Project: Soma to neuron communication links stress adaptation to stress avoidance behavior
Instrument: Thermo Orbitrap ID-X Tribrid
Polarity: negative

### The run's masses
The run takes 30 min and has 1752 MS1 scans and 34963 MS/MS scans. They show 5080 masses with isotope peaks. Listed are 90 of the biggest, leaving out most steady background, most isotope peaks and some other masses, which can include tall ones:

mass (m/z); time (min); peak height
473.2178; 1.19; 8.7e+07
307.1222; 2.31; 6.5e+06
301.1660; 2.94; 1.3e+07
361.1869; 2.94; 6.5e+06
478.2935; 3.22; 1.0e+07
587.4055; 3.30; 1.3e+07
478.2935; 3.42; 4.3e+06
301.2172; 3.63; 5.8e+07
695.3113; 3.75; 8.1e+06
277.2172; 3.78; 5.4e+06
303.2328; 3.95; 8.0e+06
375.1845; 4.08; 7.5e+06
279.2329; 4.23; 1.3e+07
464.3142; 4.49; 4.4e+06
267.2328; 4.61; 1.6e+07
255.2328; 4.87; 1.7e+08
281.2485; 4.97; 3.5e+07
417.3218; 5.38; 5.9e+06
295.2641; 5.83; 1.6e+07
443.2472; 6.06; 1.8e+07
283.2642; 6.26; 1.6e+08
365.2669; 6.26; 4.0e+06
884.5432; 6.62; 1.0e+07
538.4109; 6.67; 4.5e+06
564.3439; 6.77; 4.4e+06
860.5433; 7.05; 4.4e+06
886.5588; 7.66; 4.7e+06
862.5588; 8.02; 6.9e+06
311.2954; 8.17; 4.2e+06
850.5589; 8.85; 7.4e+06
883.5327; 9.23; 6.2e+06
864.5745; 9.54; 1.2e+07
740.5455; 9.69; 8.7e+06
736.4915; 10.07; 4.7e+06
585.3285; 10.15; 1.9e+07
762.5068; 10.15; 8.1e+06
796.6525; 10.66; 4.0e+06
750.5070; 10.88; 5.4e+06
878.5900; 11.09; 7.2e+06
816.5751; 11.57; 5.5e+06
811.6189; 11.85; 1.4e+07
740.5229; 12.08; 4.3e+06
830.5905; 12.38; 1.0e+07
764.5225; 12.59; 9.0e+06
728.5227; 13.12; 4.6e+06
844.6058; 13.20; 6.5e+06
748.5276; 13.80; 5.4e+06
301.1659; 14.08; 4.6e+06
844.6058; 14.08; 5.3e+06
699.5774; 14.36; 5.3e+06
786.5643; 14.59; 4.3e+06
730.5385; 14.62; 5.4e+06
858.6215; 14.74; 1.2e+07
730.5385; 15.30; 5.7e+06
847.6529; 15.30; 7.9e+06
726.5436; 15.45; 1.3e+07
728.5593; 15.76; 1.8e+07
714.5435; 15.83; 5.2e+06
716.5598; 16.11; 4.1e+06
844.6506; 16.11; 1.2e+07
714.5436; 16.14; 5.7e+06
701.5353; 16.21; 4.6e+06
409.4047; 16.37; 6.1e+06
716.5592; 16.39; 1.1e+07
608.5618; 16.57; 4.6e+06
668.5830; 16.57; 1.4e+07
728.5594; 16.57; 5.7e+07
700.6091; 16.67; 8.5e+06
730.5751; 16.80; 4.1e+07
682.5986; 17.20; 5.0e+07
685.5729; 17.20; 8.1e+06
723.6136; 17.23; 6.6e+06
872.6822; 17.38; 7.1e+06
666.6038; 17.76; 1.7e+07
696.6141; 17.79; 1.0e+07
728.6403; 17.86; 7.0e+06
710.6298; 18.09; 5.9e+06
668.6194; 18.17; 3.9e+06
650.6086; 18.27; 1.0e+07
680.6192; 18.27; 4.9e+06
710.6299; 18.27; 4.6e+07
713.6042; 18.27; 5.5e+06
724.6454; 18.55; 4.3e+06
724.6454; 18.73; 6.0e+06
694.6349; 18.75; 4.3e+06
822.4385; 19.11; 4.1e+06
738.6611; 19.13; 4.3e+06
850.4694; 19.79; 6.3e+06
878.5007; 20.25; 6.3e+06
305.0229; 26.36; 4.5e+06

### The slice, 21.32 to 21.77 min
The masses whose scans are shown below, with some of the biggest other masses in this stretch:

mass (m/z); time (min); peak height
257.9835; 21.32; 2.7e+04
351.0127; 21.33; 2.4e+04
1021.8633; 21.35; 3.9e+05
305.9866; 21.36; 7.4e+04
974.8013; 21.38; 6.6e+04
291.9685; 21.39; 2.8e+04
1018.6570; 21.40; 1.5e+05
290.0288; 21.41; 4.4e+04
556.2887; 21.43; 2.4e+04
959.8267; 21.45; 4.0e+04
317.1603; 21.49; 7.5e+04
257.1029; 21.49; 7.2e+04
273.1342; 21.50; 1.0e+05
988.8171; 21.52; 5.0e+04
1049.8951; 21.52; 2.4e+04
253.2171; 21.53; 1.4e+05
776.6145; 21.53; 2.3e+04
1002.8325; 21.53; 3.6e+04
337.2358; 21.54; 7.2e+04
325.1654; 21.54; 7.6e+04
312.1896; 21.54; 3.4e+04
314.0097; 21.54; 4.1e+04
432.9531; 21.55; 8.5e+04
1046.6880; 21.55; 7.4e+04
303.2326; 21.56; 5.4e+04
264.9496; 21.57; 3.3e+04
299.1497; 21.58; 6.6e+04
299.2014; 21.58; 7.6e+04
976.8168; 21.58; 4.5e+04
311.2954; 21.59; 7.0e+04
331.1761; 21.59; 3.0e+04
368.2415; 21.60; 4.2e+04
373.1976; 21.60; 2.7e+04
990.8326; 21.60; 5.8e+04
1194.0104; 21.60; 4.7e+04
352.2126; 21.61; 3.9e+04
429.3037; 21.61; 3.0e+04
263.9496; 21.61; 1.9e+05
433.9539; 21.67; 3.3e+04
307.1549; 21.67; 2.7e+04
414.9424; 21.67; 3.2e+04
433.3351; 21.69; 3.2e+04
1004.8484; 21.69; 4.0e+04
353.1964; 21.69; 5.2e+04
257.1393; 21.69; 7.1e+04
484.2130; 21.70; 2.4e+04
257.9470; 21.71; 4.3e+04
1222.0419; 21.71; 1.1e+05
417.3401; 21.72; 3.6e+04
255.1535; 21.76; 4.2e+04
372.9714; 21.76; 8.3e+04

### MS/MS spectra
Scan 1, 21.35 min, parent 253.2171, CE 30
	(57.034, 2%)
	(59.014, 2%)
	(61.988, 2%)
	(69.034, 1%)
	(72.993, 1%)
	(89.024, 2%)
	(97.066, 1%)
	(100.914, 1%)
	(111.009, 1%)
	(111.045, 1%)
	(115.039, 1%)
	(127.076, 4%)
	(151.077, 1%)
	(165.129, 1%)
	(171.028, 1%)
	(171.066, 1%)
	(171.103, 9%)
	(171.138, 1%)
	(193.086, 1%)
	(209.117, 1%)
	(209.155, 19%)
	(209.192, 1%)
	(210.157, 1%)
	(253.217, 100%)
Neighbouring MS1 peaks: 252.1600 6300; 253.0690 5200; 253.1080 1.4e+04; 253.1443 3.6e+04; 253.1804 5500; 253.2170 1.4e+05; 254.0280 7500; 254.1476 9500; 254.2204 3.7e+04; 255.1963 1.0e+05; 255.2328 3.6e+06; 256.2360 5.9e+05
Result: Ion formula C16H29O2-; adduct and structure open. Estimated probability 0.97. Likely class: Fatty Acyls.
Peak formulas, by exact mass: 57.034 C3H5O- | 59.014 C2H3O2- | 97.066 C6H9O- | 111.045 C6H7O2- | 127.076 C7H11O2- | 165.129 C11H17O- | 209.155 C13H21O2- | 209.192 C14H25O- | 253.217 precursor

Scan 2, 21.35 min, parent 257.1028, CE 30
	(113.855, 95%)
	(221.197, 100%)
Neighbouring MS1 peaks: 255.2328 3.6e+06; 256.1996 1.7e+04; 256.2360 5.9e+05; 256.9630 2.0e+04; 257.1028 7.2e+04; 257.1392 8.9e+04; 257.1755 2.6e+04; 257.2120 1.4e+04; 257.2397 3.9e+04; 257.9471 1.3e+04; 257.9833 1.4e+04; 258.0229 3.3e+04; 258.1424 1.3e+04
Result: Ion formula C12H17O6-; adduct and structure open. This scan alone may not settle the call. The spectrum may be mixed.

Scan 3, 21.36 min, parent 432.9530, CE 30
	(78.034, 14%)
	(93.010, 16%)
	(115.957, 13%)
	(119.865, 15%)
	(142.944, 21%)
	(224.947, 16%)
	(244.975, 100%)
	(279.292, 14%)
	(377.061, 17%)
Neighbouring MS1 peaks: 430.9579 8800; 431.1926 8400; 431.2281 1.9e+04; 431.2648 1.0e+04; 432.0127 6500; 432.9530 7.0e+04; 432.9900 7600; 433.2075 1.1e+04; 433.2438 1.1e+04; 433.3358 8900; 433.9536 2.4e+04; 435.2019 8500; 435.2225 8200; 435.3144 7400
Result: Likely inorganic or metal-containing ion. Estimated probability 0.65.

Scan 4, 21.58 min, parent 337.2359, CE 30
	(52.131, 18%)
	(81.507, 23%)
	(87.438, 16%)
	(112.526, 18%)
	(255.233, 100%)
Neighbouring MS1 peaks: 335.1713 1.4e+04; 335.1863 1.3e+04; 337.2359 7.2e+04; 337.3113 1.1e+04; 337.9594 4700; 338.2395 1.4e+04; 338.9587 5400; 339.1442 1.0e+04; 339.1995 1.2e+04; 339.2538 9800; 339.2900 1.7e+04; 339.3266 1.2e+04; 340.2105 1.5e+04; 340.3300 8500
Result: Ion C18H34NaO4-, likely [M-H+HCOONa]- of C17H34O2; structure open. Another ion of the same compound would help confirm this. Estimated probability 0.71.
Peak formulas, by exact mass: 255.233 C16H31O2-

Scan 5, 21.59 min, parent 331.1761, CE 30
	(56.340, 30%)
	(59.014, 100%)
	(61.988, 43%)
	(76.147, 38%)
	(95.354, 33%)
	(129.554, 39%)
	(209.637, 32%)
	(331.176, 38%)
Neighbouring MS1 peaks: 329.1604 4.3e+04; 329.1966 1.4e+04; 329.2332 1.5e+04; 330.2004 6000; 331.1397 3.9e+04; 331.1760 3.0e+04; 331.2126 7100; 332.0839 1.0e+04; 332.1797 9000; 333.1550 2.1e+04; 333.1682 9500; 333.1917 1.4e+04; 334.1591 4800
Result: Best ion formula, uncertain: C16H27O7-. This scan alone may not settle the call. Much of the strong signal is not assigned to this ion. The spectrum may be mixed.

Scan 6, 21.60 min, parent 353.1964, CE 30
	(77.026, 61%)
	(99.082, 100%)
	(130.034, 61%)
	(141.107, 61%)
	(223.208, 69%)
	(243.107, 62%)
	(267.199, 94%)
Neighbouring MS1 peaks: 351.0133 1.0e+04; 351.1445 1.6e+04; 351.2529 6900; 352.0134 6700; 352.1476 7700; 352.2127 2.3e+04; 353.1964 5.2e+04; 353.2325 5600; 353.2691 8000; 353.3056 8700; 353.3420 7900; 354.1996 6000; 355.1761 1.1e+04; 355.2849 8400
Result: Best ion formula, uncertain: C19H29O6-. This scan alone may not settle the call.

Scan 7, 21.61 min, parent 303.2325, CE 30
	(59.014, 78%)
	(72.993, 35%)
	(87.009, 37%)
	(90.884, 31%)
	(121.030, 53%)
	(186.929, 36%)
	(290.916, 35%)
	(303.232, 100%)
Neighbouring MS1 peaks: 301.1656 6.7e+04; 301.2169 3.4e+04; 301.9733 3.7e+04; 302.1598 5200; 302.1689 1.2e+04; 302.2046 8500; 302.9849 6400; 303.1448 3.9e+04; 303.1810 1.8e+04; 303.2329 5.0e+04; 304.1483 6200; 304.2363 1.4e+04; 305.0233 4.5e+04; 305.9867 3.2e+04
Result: Best ion formula, uncertain: C20H31O2-. The spectrum may be mixed.

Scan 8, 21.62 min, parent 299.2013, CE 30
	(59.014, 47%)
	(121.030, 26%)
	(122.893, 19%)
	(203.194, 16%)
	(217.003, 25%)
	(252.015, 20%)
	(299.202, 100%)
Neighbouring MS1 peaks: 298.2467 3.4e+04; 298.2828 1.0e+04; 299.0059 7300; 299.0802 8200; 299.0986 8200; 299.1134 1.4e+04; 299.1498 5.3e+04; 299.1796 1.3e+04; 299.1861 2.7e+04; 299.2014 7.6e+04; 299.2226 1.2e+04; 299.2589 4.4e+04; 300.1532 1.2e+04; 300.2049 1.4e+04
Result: Ion formula C20H27O2-; adduct and structure open. This scan alone may not settle the call. The spectrum may be mixed.

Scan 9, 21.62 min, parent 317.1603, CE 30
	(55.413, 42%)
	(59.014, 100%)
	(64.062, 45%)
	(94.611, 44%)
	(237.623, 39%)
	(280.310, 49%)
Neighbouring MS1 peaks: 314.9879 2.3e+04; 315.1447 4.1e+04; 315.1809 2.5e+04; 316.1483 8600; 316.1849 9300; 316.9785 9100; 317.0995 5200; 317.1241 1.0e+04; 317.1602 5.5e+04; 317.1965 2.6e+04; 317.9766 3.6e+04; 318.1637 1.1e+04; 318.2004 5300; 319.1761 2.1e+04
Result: Best ion formula, uncertain: C15H25O7-. This scan alone may not settle the call. Much of the strong signal is not assigned to this ion.

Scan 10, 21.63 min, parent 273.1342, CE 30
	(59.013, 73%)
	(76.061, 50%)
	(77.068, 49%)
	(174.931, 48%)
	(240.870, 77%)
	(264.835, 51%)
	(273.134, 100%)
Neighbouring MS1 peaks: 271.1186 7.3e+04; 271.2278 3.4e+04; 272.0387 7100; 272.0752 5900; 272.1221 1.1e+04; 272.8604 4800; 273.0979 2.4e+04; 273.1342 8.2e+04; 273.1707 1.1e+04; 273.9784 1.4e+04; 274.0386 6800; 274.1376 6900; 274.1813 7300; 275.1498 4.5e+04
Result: Best ion formula, uncertain: C13H21O6-. This scan alone may not settle the call. Much of the strong signal is not assigned to this ion.

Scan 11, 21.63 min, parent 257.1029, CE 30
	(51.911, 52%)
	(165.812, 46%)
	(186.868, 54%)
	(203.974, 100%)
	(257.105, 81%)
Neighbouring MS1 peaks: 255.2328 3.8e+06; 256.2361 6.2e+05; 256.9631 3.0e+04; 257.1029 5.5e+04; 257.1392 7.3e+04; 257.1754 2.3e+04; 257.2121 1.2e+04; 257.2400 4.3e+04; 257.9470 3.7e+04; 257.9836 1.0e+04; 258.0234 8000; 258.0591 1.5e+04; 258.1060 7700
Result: Ion formula C12H17O6-; adduct and structure open. This scan alone may not settle the call. The spectrum may be mixed.

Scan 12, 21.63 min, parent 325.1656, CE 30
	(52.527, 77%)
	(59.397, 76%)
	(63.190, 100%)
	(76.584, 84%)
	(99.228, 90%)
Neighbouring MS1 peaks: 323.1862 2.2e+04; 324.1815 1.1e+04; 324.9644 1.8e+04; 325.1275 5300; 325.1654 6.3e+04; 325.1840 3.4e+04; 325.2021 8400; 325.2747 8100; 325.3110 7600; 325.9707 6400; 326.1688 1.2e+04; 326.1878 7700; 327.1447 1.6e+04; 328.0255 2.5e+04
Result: Best ion formula, uncertain: C17H25O6-. This scan alone may not settle the call. The spectrum may be mixed.

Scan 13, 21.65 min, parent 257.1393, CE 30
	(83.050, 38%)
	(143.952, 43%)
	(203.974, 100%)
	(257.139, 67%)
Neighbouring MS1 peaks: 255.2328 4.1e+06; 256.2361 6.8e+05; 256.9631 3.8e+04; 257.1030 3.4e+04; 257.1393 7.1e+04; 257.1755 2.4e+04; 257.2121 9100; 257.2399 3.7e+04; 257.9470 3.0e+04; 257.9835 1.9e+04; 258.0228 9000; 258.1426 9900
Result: Ion formula C13H21O5-; adduct and structure open. This scan alone may not settle the call. The spectrum may be mixed.

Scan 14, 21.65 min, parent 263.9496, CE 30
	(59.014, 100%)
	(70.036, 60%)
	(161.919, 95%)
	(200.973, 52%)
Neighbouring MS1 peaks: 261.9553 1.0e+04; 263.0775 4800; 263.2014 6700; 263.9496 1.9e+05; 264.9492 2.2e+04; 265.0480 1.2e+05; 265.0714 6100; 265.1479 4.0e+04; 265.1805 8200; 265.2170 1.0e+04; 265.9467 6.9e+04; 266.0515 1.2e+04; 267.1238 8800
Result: Likely inorganic or metal-containing ion. This scan alone may not settle the call. Estimated probability 0.78.

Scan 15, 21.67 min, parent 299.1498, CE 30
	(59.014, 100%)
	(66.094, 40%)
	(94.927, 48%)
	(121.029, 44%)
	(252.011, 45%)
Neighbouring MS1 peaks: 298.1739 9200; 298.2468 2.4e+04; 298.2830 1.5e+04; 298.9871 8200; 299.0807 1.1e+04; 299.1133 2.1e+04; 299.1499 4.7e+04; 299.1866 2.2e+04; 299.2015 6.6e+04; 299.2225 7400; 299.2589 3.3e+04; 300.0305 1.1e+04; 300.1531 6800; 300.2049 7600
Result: Best ion formula, uncertain: C15H23O6-. This scan alone may not settle the call. Estimated probability 0.73. The spectrum may be mixed.
Peak formulas, by exact mass: 59.014 C2H3O2- | 121.029 C7H5O2-

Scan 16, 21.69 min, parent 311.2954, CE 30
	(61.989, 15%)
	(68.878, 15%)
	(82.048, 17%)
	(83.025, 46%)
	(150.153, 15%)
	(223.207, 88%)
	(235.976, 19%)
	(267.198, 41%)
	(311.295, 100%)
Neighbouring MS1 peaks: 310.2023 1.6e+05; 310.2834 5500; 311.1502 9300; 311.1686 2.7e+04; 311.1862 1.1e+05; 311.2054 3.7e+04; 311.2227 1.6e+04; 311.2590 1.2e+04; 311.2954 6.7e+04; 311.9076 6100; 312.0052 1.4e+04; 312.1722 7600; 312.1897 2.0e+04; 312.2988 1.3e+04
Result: Best ion formula, uncertain: C20H39O2-. The spectrum may be mixed.

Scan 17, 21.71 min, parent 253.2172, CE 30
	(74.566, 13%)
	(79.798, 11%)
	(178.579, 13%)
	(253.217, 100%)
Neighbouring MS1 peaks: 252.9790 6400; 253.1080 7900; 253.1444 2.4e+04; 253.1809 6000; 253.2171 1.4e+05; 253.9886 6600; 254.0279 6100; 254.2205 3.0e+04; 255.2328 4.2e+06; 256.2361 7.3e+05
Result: Best ion formula, uncertain: C16H29O2-. This scan alone may not settle the call.

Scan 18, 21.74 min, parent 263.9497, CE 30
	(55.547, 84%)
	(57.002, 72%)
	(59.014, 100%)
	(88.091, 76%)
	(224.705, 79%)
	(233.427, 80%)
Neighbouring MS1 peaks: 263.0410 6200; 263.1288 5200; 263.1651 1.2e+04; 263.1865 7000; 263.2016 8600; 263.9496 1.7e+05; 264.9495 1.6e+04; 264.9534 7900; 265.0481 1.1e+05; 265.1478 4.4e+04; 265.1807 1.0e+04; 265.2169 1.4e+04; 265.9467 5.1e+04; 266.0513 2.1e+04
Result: Likely inorganic or metal-containing ion. This scan alone may not settle the call. Estimated probability 0.78.

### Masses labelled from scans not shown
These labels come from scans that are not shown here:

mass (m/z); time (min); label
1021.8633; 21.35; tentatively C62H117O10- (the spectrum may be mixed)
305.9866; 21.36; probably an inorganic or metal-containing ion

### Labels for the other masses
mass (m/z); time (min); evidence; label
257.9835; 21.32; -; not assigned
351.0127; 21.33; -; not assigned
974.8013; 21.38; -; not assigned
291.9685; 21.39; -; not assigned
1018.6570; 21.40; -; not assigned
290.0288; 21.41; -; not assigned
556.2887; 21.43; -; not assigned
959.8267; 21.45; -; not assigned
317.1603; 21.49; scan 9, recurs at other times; tentatively C15H25O7- (the spectrum may be mixed) (perhaps background, or a peak's tail)
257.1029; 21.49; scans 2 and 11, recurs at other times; probably C12H17O6- (the spectrum may be mixed) (perhaps background, or a peak's tail)
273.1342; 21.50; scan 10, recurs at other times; tentatively C13H21O6- (the spectrum may be mixed) (perhaps background, or a peak's tail)
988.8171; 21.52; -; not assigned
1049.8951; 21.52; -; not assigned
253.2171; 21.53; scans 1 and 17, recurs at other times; C16H29O2- (perhaps background, or a peak's tail)
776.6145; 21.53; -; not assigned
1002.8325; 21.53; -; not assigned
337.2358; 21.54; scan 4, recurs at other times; probably C17H34O2 [M-H+HCOONa]- (perhaps background, or a peak's tail)
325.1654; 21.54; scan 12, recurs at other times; tentatively C17H25O6- (the spectrum may be mixed) (perhaps background, or a peak's tail)
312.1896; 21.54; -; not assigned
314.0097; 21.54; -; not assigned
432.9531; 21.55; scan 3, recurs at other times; probably an inorganic or metal-containing ion (perhaps background, or a peak's tail)
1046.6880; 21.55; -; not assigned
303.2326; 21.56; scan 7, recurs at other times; tentatively C20H31O2- (the spectrum may be mixed) (perhaps background, or a peak's tail)
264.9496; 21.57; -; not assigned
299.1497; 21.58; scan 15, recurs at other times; tentatively C15H23O6- (the spectrum may be mixed) (perhaps background, or a peak's tail)
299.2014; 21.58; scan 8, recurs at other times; probably C20H27O2- (the spectrum may be mixed) (perhaps background, or a peak's tail)
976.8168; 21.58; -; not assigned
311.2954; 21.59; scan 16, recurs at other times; tentatively C20H39O2- (the spectrum may be mixed) (perhaps background, or a peak's tail)
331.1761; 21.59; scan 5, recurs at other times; tentatively C16H27O7- (the spectrum may be mixed) (perhaps background, or a peak's tail)
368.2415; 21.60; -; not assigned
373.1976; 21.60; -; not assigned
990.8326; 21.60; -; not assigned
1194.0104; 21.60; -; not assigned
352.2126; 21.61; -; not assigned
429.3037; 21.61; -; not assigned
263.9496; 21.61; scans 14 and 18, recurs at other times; probably an inorganic or metal-containing ion (perhaps background, or a peak's tail)
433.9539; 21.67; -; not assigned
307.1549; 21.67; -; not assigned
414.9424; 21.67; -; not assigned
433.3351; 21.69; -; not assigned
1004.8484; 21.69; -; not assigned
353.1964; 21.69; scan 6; tentatively C19H29O6-
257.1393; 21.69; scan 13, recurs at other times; probably C13H21O5- (the spectrum may be mixed) (perhaps background, or a peak's tail)
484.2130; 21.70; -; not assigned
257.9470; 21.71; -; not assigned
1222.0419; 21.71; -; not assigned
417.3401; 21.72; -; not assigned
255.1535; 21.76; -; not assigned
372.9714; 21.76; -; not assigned